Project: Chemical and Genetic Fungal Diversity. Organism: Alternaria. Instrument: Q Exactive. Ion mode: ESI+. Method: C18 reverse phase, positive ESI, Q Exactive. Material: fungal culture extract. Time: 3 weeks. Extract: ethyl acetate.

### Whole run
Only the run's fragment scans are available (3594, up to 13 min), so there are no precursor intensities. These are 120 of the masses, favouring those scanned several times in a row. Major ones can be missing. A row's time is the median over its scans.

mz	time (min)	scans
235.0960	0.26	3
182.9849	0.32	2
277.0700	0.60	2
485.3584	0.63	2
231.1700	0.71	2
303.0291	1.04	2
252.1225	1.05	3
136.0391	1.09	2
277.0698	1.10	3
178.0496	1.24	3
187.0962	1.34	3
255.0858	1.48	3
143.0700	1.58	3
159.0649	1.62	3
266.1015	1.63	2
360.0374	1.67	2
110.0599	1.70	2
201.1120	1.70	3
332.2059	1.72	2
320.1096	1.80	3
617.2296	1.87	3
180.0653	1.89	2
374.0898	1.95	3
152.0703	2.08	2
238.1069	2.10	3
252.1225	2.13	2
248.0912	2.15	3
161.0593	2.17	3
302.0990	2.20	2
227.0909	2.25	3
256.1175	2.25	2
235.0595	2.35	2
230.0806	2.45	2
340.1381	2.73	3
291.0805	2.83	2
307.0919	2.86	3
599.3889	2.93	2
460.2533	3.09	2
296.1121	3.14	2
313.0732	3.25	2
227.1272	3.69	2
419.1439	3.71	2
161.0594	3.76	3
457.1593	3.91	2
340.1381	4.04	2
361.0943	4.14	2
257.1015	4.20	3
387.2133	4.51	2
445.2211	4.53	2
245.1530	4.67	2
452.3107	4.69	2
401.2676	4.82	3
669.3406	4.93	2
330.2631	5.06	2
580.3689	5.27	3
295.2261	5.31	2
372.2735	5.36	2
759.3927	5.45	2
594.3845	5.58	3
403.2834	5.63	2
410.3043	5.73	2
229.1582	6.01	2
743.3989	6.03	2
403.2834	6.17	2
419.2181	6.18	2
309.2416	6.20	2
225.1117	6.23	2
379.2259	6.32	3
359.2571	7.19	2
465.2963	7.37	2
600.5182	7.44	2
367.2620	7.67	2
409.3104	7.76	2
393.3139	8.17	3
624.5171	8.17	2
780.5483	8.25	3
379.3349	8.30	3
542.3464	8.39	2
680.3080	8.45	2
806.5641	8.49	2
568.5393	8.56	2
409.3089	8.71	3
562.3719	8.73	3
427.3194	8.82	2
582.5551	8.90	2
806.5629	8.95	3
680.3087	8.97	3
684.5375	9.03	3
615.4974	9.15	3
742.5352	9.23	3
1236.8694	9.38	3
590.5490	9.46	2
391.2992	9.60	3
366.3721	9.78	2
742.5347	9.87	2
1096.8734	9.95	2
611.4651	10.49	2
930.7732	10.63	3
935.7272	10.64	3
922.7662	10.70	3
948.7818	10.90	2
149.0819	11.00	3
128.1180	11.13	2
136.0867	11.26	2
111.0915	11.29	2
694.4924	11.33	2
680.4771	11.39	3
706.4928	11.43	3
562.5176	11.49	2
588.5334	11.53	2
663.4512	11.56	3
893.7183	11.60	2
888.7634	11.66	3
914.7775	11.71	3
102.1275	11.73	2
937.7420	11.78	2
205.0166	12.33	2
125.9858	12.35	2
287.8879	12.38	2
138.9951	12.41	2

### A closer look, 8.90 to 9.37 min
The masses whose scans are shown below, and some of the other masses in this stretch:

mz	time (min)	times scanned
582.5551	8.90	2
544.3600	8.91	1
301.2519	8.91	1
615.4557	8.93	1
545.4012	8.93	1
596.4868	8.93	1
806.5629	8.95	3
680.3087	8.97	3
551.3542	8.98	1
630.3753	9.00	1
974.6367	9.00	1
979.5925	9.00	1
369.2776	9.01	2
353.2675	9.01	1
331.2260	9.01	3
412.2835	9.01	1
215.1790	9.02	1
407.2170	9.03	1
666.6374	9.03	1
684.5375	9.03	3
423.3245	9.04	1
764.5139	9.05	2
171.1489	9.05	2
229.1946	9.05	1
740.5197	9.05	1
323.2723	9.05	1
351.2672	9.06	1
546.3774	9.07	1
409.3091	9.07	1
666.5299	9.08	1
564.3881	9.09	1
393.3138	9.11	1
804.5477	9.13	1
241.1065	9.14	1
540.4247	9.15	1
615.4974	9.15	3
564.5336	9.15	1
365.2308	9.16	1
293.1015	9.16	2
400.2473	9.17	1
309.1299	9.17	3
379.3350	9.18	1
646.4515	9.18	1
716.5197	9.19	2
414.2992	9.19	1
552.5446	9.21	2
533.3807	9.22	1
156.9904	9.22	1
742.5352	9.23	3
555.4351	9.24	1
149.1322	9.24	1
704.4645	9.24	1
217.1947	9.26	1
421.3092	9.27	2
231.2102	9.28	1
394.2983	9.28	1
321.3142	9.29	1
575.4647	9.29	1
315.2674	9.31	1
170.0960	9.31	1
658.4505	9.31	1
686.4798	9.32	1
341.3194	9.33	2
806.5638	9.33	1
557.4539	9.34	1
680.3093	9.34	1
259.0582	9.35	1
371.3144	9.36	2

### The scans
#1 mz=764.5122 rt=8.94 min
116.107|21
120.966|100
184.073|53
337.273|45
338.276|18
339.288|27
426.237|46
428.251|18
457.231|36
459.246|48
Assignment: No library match. Formula: undetermined. By mass alone: 116.107 C6H14NO+.

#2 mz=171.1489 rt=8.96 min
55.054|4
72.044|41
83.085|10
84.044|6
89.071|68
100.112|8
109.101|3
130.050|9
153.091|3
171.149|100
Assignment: Likely formula C9H18N2O ([M+H]+, ion C9H19N2O+).
Possible structures for C9H18N2O [M+H]+ (probability): 14% 3-Cyclohexyl-1,1-dimethylurea, CN(C)C(=O)NC1CCCCC1 | 86% something else
Annotated peaks: 55.054: C4H7+ | 72.044: C3H6NO+ loss of C6H13N | 83.085: C6H11+ loss of C3H8N2O | 84.044: C4H6NO+ loss of C5H13N | 89.071: C3H9N2O+ loss of C6H10 | 100.112: C6H14N+ loss of C3H5NO | 109.101: C8H13+ loss of CH6N2O | 171.149: C9H19N2O+ (precursor)

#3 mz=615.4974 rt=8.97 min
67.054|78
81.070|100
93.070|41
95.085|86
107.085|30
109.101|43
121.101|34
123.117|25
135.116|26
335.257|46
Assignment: Composition C39H67O5+; not identified further.
Annotated peaks: 67.054: C5H7+ | 81.070: C6H9+ | 93.070: C7H9+ | 95.085: C7H11+ | 107.085: C8H11+ | 109.101: C8H13+ | 121.101: C9H13+ | 123.117: C9H15+ | 135.116: C10H15+ | 335.257: C21H35O3+

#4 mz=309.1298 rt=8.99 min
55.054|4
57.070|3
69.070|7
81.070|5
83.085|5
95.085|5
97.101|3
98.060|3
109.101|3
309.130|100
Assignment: Likely formula C14H22O6 ([M+Na]+, ion C14H22NaO6+).
Annotated peaks: 55.054: C4H7+ | 57.070: C4H9+ | 69.070: C5H9+ | 81.070: C6H9+ | 83.085: C6H11+ | 95.085: C7H11+ | 97.101: C7H13+ | 109.101: C8H13+ | 309.130: C14H22NaO6+ (precursor)

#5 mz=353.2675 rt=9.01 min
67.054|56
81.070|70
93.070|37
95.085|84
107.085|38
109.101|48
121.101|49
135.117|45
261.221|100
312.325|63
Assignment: Composition C21H37O4+; not identified further. Class: Fatty Acyls.
Annotated peaks: 67.054: C5H7+ | 81.070: C6H9+ | 93.070: C7H9+ | 95.085: C7H11+ | 107.085: C8H11+ | 109.101: C8H13+ | 121.101: C9H13+ | 135.117: C10H15+ | 261.221: C18H29O+ loss of C3H8O3

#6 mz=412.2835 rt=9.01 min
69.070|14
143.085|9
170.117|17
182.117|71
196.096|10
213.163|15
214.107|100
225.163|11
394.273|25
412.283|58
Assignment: Composition C26H38NO3+; not identified further.
Annotated peaks: 69.070: C5H9+ | 143.085: C11H11+ | 170.117: C9H16NO2+ | 182.117: C10H16NO2+ | 196.096: C10H14NO3+ | 213.163: C16H21+ | 225.163: C17H21+ | 394.273: C26H36NO2+ loss of H2O | 412.283: C26H38NO3+ (precursor)

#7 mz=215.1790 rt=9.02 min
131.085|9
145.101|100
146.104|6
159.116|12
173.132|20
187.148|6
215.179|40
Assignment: Composition C16H23+; not identified further.
Annotated peaks: 131.085: C10H11+ loss of C6H12 | 145.101: C11H13+ loss of C5H10 | 159.116: C12H15+ loss of C4H8 | 173.132: C13H17+ loss of C3H6 | 187.148: C14H19+ loss of C2H4 | 215.179: C16H23+ (precursor)

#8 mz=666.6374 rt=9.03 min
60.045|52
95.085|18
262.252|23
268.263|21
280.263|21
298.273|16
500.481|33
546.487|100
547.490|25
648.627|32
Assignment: Composition C42H84NO4+; not identified further.
Annotated peaks: 60.045: C2H6NO+ | 95.085: C7H11+ | 262.252: C18H32N+ | 268.263: C17H34NO+ | 280.263: C18H34NO+ | 298.273: C18H36NO2+ | 648.627: C42H82NO3+ loss of H2O

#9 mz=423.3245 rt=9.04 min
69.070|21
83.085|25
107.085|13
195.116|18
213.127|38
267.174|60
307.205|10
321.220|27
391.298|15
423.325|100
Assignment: Best ion formula, uncertain: C29H43O2+.
Annotated peaks: 69.070: C5H9+ | 83.085: C6H11+ | 107.085: C8H11+ | 195.116: C15H15+ | 213.127: C15H17O+ | 267.174: C19H23O+ | 307.205: C22H27O+ | 321.220: C23H29O+ | 391.298: C28H39O+ loss of CH4O | 423.325: C29H43O2+ (precursor)

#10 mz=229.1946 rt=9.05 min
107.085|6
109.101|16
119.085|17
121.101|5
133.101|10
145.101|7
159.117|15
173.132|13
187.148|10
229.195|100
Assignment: Composition C17H25+; not identified further.
Annotated peaks: 107.085: C8H11+ | 109.101: C8H13+ | 119.085: C9H11+ | 121.101: C9H13+ | 133.101: C10H13+ loss of C7H12 | 145.101: C11H13+ loss of C6H12 | 159.117: C12H15+ loss of C5H10 | 173.132: C13H17+ loss of C4H8 | 187.148: C14H19+ loss of C3H6 | 229.195: C17H25+ (precursor)

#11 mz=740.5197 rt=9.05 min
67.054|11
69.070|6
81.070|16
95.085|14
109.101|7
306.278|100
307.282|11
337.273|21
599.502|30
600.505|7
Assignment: Fragments are those of a phosphatidylethanolamine. Mass fits PE 36:4, C41H74NO8P, as [M+H]+. Only the total of carbons and double bonds is known.
Annotated peaks: 67.054: C5H7+ | 69.070: C5H9+ | 81.070: C6H9+ | 95.085: C7H11+ | 109.101: C8H13+ | 306.278: C20H36NO+ | 337.273: C21H37O3+ | 599.502: C39H67O4+

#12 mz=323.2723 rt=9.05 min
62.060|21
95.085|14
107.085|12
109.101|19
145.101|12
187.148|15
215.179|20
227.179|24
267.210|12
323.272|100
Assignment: Composition C24H35+; not identified further. This scan alone may not settle the call.
Annotated peaks: 95.085: C7H11+ | 107.085: C8H11+ | 109.101: C8H13+ | 145.101: C11H13+ | 187.148: C14H19+ | 215.179: C16H23+ | 227.179: C17H23+ loss of C7H12 | 267.210: C20H27+ loss of C4H8 | 323.272: C24H35+ (precursor)

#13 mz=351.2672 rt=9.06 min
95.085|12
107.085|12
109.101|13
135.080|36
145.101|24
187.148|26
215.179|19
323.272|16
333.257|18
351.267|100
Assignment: Composition C25H35O+; not identified further. This ion alone may not settle the call.
Annotated peaks: 95.085: C7H11+ | 107.085: C8H11+ | 109.101: C8H13+ | 135.080: C9H11O+ | 145.101: C11H13+ | 187.148: C14H19+ | 215.179: C16H23+ | 323.272: C24H35+ loss of CO | 333.257: C25H33+ loss of H2O | 351.267: C25H35O+ (precursor)

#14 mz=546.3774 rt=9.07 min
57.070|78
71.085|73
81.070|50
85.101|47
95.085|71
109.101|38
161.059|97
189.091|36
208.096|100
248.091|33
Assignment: Best ion formula, uncertain: C32H52NO6+. This ion alone may not settle the call.
Annotated peaks: 57.070: C4H9+ | 71.085: C5H11+ | 81.070: C6H9+ | 85.101: C6H13+ | 95.085: C7H11+ | 109.101: C8H13+ | 161.059: C10H9O2+ | 189.091: C12H13O2+ | 208.096: C11H14NO3+ | 248.091: C13H14NO4+

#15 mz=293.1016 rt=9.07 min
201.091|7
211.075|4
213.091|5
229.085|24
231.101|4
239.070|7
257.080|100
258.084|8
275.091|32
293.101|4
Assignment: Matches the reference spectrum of Altenuene. Formula C15H16O6, ion [M+H]+, structure COc1cc(O)c2c(c1)C1=CC(O)C(O)CC1(C)OC2=O.
Annotated peaks: 201.091: C13H13O2+ loss of C2H4O4 | 211.075: C14H11O2+ | 213.091: C14H13O2+ loss of CH4O4 | 229.085: C14H13O3+ loss of CH2O2 + H2O | 231.101: C14H15O3+ loss of CH2O3 | 239.070: C15H11O3+ loss of 3 H2O | 257.080: C15H13O4+ loss of 2 H2O | 275.091: C15H15O5+ loss of H2O | 293.101: C15H17O6+ (precursor)

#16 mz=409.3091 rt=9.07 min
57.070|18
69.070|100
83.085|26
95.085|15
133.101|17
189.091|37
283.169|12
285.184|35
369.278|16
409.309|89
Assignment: Likely formula C28H40O2 ([M+H]+, ion C28H41O2+). Class: Steroids and steroid derivatives.
Possible structures for C28H40O2 [M+H]+ (probability): 14% ganodesterone, CC(C)C(C)C=CC(C)C1CCC2C3=CC(=O)C4=CC(=O)CCC4(C)C3CCC21C | 10% CC(C)C(C)C=CC(C)C1CCC2C3=C(CCC21C)C1(C)CCC(=O)CC1=CC3=O (in silico) | 76% something else
Annotated peaks: 57.070: C4H9+ | 69.070: C5H9+ | 83.085: C6H11+ | 95.085: C7H11+ | 133.101: C10H13+ | 189.091: C12H13O2+ | 283.169: C19H23O2+ | 285.184: C19H25O2+ | 369.278: C25H37O2+ loss of C3H4 | 409.309: C28H41O2+ (precursor)

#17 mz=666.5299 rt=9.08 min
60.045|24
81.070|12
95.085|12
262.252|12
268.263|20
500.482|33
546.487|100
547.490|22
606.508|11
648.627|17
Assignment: Likely formula C39H71NO7 ([M+H]+, ion C39H72NO7+).
Annotated peaks: 60.045: C2H6NO+ | 81.070: C6H9+ | 95.085: C7H11+ | 262.252: C18H32N+ | 268.263: C17H34NO+ | 500.482: C34H62NO+ | 546.487: C35H64NO3+ | 606.508: C37H68NO5+ loss of C2H4O2

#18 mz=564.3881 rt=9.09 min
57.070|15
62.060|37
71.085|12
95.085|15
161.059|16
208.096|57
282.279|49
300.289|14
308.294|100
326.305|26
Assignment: Best ion formula, uncertain: C32H54NO7+.
Annotated peaks: 57.070: C4H9+ | 62.060: C2H8NO+ | 71.085: C5H11+ | 95.085: C7H11+ | 161.059: C10H9O2+ | 208.096: C11H14NO3+ | 282.279: C18H36NO+ | 300.289: C18H38NO2+ | 308.294: C20H38NO+ | 326.305: C20H40NO2+

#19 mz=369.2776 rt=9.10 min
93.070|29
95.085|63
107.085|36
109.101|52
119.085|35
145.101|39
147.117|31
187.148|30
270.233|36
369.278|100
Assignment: Composition C25H37O2+; not identified further. Class: Prenol lipids.
Annotated peaks: 93.070: C7H9+ | 95.085: C7H11+ | 107.085: C8H11+ | 109.101: C8H13+ | 119.085: C9H11+ | 145.101: C11H13+ | 147.117: C11H15+ | 187.148: C14H19+ | 270.233: C20H30+• | 369.278: C25H37O2+ (precursor)

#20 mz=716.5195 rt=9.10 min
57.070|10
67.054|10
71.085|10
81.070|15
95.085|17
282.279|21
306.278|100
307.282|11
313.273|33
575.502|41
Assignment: Level 3: PE 34:2 | C39H74NO8P | [M+H]+. Sum composition; the individual chains are not resolved.
Annotated peaks: 57.070: C4H9+ | 67.054: C5H7+ | 71.085: C5H11+ | 81.070: C6H9+ | 95.085: C7H11+ | 282.279: C18H36NO+ | 306.278: C20H36NO+ | 313.273: C19H37O3+ | 575.502: C37H67O4+

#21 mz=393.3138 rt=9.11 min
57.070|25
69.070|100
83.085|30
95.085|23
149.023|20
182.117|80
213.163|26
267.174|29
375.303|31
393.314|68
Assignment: Composition C28H41O+; not identified further. Class: Steroids and steroid derivatives.
Annotated peaks: 57.070: C4H9+ | 69.070: C5H9+ | 83.085: C6H11+ | 95.085: C7H11+ | 213.163: C16H21+ | 267.174: C19H23O+ | 375.303: C28H39+ loss of H2O | 393.314: C28H41O+ (precursor)

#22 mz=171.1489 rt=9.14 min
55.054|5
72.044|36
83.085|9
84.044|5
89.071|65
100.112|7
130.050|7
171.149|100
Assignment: Likely formula C9H18N2O ([M+H]+, ion C9H19N2O+).
Possible structures for C9H18N2O [M+H]+ (probability): 14% 3-Cyclohexyl-1,1-dimethylurea, CN(C)C(=O)NC1CCCCC1 | 86% something else
Annotated peaks: 55.054: C4H7+ | 72.044: C3H6NO+ loss of C6H13N | 83.085: C6H11+ loss of C3H8N2O | 84.044: C4H6NO+ loss of C5H13N | 89.071: C3H9N2O+ loss of C6H10 | 100.112: C6H14N+ loss of C3H5NO | 171.149: C9H19N2O+ (precursor)

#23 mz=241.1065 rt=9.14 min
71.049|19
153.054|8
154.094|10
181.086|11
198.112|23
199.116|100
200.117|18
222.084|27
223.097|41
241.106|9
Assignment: Best ion formula, uncertain: C12H17O5+. This ion alone may not settle the call. Some main peaks are unassigned, so the spectrum may be mixed.

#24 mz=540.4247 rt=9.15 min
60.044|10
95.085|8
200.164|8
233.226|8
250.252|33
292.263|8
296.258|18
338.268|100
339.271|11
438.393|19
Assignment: Best ion formula, uncertain: C31H58NO6+.
Annotated peaks: 60.044: C2H6NO+ | 95.085: C7H11+ | 200.164: C11H22NO2+ | 233.226: C17H29+ | 250.252: C17H32N+ | 292.263: C19H34NO+ | 296.258: C18H34NO2+ | 338.268: C20H36NO3+ | 438.393: C27H52NO3+

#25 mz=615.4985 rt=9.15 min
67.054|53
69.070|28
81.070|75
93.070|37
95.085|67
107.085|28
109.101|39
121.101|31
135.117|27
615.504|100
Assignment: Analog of DG 36:6; mass difference +2.0157, +H2. Ion C39H67O5+, neutral C39H66O5. Likely change: two more hydrogens (a reduced form). The link is tentative.
Annotated peaks: 67.054: C5H7+ | 69.070: C5H9+ | 81.070: C6H9+ | 93.070: C7H9+ | 95.085: C7H11+ | 107.085: C8H11+ | 109.101: C8H13+ | 121.101: C9H13+ | 135.117: C10H15+ | 615.504: C39H67O5+ (precursor)

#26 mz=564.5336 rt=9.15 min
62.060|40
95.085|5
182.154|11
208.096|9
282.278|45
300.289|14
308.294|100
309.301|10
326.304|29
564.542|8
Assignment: Likely formula C36H69NO3 ([M+H]+, ion C36H70NO3+).
Possible structures for C36H69NO3 [M+H]+ (probability): 19% N-hexadecanoyl-N-(2-hydroxyethyl)octadec-9-enamide, CCCCCCCCC=CCCCCCCCC(=O)N(CCO)C(=O)CCCCCCCCCCCCCCC | 10% CCCCCCCCC=CCCCCCCCC(=O)NCCOC(=O)CCCCCCCCCCCCCCC (in silico) | 7% CCCCCCCCC=CCCCCCCCC(=O)OCCNC(=O)CCCCCCCCCCCCCCC (in silico) | 64% something else
Annotated peaks: 62.060: C2H8NO+ | 95.085: C7H11+ | 182.154: C11H20NO+ | 282.278: C18H36NO+ | 300.289: C18H38NO2+ | 308.294: C20H38NO+ | 326.304: C20H40NO2+

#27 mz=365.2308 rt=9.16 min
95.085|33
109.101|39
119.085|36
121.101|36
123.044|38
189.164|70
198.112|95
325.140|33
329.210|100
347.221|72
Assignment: Likely formula C21H32O5 ([M+H]+, ion C21H33O5+).
Annotated peaks: 95.085: C7H11+ | 109.101: C8H13+ | 119.085: C9H11+ | 121.101: C9H13+ | 123.044: C7H7O2+ | 189.164: C14H21+ | 329.210: C21H29O3+ loss of 2 H2O | 347.221: C21H31O4+ loss of H2O

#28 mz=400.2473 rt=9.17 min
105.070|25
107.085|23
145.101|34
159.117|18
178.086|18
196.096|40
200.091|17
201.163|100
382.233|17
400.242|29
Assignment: Tentative: Altersetin (C24H33NO4, [M+H]+), CC=CC=CC1C=CC2CC(C)CCC2C1(C)C(O)=C1C(=O)C(C(C)O)N=C1O, or a close isomer. Alternative with the same formula: CC=CC=CC1C=CC2CC(C)CCC2C1(C)C(=O)c1c(O)[nH]c(C(C)O)c1O.
Annotated peaks: 105.070: C8H9+ | 107.085: C8H11+ | 145.101: C11H13+ | 159.117: C12H15+ | 178.086: C10H12NO2+ | 196.096: C10H14NO3+ | 201.163: C15H21+

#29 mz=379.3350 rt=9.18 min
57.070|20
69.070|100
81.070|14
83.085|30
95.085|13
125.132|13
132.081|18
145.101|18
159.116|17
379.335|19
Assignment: Composition C28H43+; not identified further. Class: Steroids and steroid derivatives.
Possible structures (probability): 26% Ergosterol, CC(C)C(C)C=CC(C)C1CCC2C3=CC=C4CC(O)CCC4(C)C3CCC21C as [M+H-H2O]+ | 8% CC(C)C(C)C=CC(C)C1CCC2C3C(O)C=C4CC(O)CCC4(C)C3CCC12C as [M+H-2H2O]+ | 4% CC1=C(C=CC2=CCCC3(C)C2CCC3C(C)C=CC(C)C(C)C)CC(O)CC1 as [M+H-H2O]+ | 3% ergosta-7,22-diene-3beta,6beta-diol, CC(C)C(C)C=CC(C)C1CCC2C3=CC(O)C4CC(O)CCC4(C)C3CCC21C as [M+H-2H2O]+ | 59% something else
Annotated peaks: 57.070: C4H9+ | 69.070: C5H9+ | 81.070: C6H9+ | 83.085: C6H11+ | 95.085: C7H11+ | 125.132: C9H17+ | 145.101: C11H13+ | 159.116: C12H15+ | 379.335: C28H43+ (precursor)

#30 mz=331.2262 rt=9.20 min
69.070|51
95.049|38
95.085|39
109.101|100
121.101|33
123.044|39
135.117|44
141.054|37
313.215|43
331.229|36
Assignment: Likely formula C21H30O3 ([M+H]+, ion C21H31O3+). Class: Prenol lipids.
Annotated peaks: 69.070: C5H9+ | 95.049: C6H7O+ | 95.085: C7H11+ | 109.101: C8H13+ | 121.101: C9H13+ | 123.044: C7H7O2+ | 135.117: C10H15+ | 141.054: C7H9O3+ | 313.215: C21H29O2+ loss of H2O | 331.229: C21H31O3+ (precursor)

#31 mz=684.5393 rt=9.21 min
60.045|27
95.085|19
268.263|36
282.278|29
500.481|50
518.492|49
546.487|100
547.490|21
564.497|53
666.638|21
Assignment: Best ion formula, uncertain: C39H74NO8+.
Annotated peaks: 60.045: C2H6NO+ | 95.085: C7H11+ | 268.263: C17H34NO+ | 282.278: C18H36NO+ | 500.481: C34H62NO+ | 518.492: C34H64NO2+ | 546.487: C35H64NO3+ | 564.497: C35H66NO4+

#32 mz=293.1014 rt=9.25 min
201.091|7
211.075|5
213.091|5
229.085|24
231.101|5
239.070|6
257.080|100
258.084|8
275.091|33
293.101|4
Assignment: Putatively Altenuene (C15H16O6, [M+H]+): COc1cc(O)c2c(c1)C1=CC(O)C(O)CC1(C)OC2=O. Belongs to Benzopyrans.
Annotated peaks: 201.091: C13H13O2+ loss of C2H4O4 | 211.075: C14H11O2+ | 213.091: C14H13O2+ loss of CH4O4 | 229.085: C14H13O3+ loss of CH2O2 + H2O | 231.101: C14H15O3+ loss of CH2O3 | 239.070: C15H11O3+ loss of 3 H2O | 257.080: C15H13O4+ loss of 2 H2O | 275.091: C15H15O5+ loss of H2O | 293.101: C15H17O6+ (precursor)

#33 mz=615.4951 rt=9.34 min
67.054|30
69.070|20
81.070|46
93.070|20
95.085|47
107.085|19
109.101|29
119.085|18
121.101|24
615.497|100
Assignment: Composition C39H67O5+; not identified further. Class: Glycerolipids.
Annotated peaks: 67.054: C5H7+ | 69.070: C5H9+ | 81.070: C6H9+ | 93.070: C7H9+ | 95.085: C7H11+ | 107.085: C8H11+ | 109.101: C8H13+ | 119.085: C9H11+ | 121.101: C9H13+ | 615.497: C39H67O5+ (precursor)

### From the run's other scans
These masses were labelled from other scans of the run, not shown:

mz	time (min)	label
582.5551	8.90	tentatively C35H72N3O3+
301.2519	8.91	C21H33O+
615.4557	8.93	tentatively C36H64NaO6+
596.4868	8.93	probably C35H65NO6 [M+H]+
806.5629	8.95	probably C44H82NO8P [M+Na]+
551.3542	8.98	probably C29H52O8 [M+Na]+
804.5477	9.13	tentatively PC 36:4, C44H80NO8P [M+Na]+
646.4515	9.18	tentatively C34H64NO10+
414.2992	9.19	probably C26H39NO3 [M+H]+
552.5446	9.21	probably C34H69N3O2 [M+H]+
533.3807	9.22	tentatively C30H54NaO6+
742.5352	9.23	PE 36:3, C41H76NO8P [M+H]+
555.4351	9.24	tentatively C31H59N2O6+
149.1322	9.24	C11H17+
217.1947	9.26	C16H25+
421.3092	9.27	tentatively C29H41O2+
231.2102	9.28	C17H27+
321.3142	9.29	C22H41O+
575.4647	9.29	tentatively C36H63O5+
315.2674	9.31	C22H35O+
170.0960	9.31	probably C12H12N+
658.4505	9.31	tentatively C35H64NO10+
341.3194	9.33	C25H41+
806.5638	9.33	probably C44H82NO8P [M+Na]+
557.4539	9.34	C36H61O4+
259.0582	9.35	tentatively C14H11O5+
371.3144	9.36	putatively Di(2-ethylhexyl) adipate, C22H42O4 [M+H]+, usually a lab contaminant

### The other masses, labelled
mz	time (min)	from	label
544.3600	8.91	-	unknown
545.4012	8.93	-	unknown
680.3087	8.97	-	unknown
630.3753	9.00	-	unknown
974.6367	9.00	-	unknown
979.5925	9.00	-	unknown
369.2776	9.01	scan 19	C25H37O2+
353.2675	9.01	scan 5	C21H37O4+
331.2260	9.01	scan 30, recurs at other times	probably C21H30O3 [M+H]+ (perhaps background, or a peak's tail)
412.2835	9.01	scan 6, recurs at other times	C26H38NO3+ (perhaps background, or a peak's tail)
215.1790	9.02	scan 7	C16H23+
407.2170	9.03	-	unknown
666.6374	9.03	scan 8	C42H84NO4+
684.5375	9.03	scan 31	tentatively C39H74NO8+
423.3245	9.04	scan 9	tentatively C29H43O2+
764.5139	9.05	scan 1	unknown
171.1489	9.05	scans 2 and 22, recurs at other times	probably C9H18N2O [M+H]+ (perhaps background, or a peak's tail)
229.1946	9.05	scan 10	C17H25+
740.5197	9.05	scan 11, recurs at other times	PE 36:4, C41H74NO8P [M+H]+ (perhaps background, or a peak's tail)
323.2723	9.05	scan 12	probably C24H35+
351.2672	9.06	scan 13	probably C25H35O+
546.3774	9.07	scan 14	tentatively C32H52NO6+
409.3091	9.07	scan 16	probably C28H40O2 [M+H]+
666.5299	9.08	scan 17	probably C39H71NO7 [M+H]+
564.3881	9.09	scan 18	tentatively C32H54NO7+
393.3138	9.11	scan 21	C28H41O+
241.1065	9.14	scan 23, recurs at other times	tentatively C12H17O5+ (the spectrum may be mixed) (perhaps background, or a peak's tail)
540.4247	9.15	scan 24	tentatively C31H58NO6+
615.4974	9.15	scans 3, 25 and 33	C39H67O5+
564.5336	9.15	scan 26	probably C36H69NO3 [M+H]+
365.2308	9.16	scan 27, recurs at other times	probably C21H32O5 [M+H]+ (perhaps background, or a peak's tail)
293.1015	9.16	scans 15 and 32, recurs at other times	putatively Altenuene, C15H16O6 [M+H]+ (perhaps background, or a peak's tail)
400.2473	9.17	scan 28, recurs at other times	tentatively Altersetin or an isomer, C24H33NO4 [M+H]+ (perhaps background, or a peak's tail)
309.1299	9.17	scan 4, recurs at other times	probably C14H22O6 [M+Na]+ (perhaps background, or a peak's tail)
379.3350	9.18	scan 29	C28H43+
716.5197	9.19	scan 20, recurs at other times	PE 34:2, C39H74NO8P [M+H]+ (perhaps background, or a peak's tail)
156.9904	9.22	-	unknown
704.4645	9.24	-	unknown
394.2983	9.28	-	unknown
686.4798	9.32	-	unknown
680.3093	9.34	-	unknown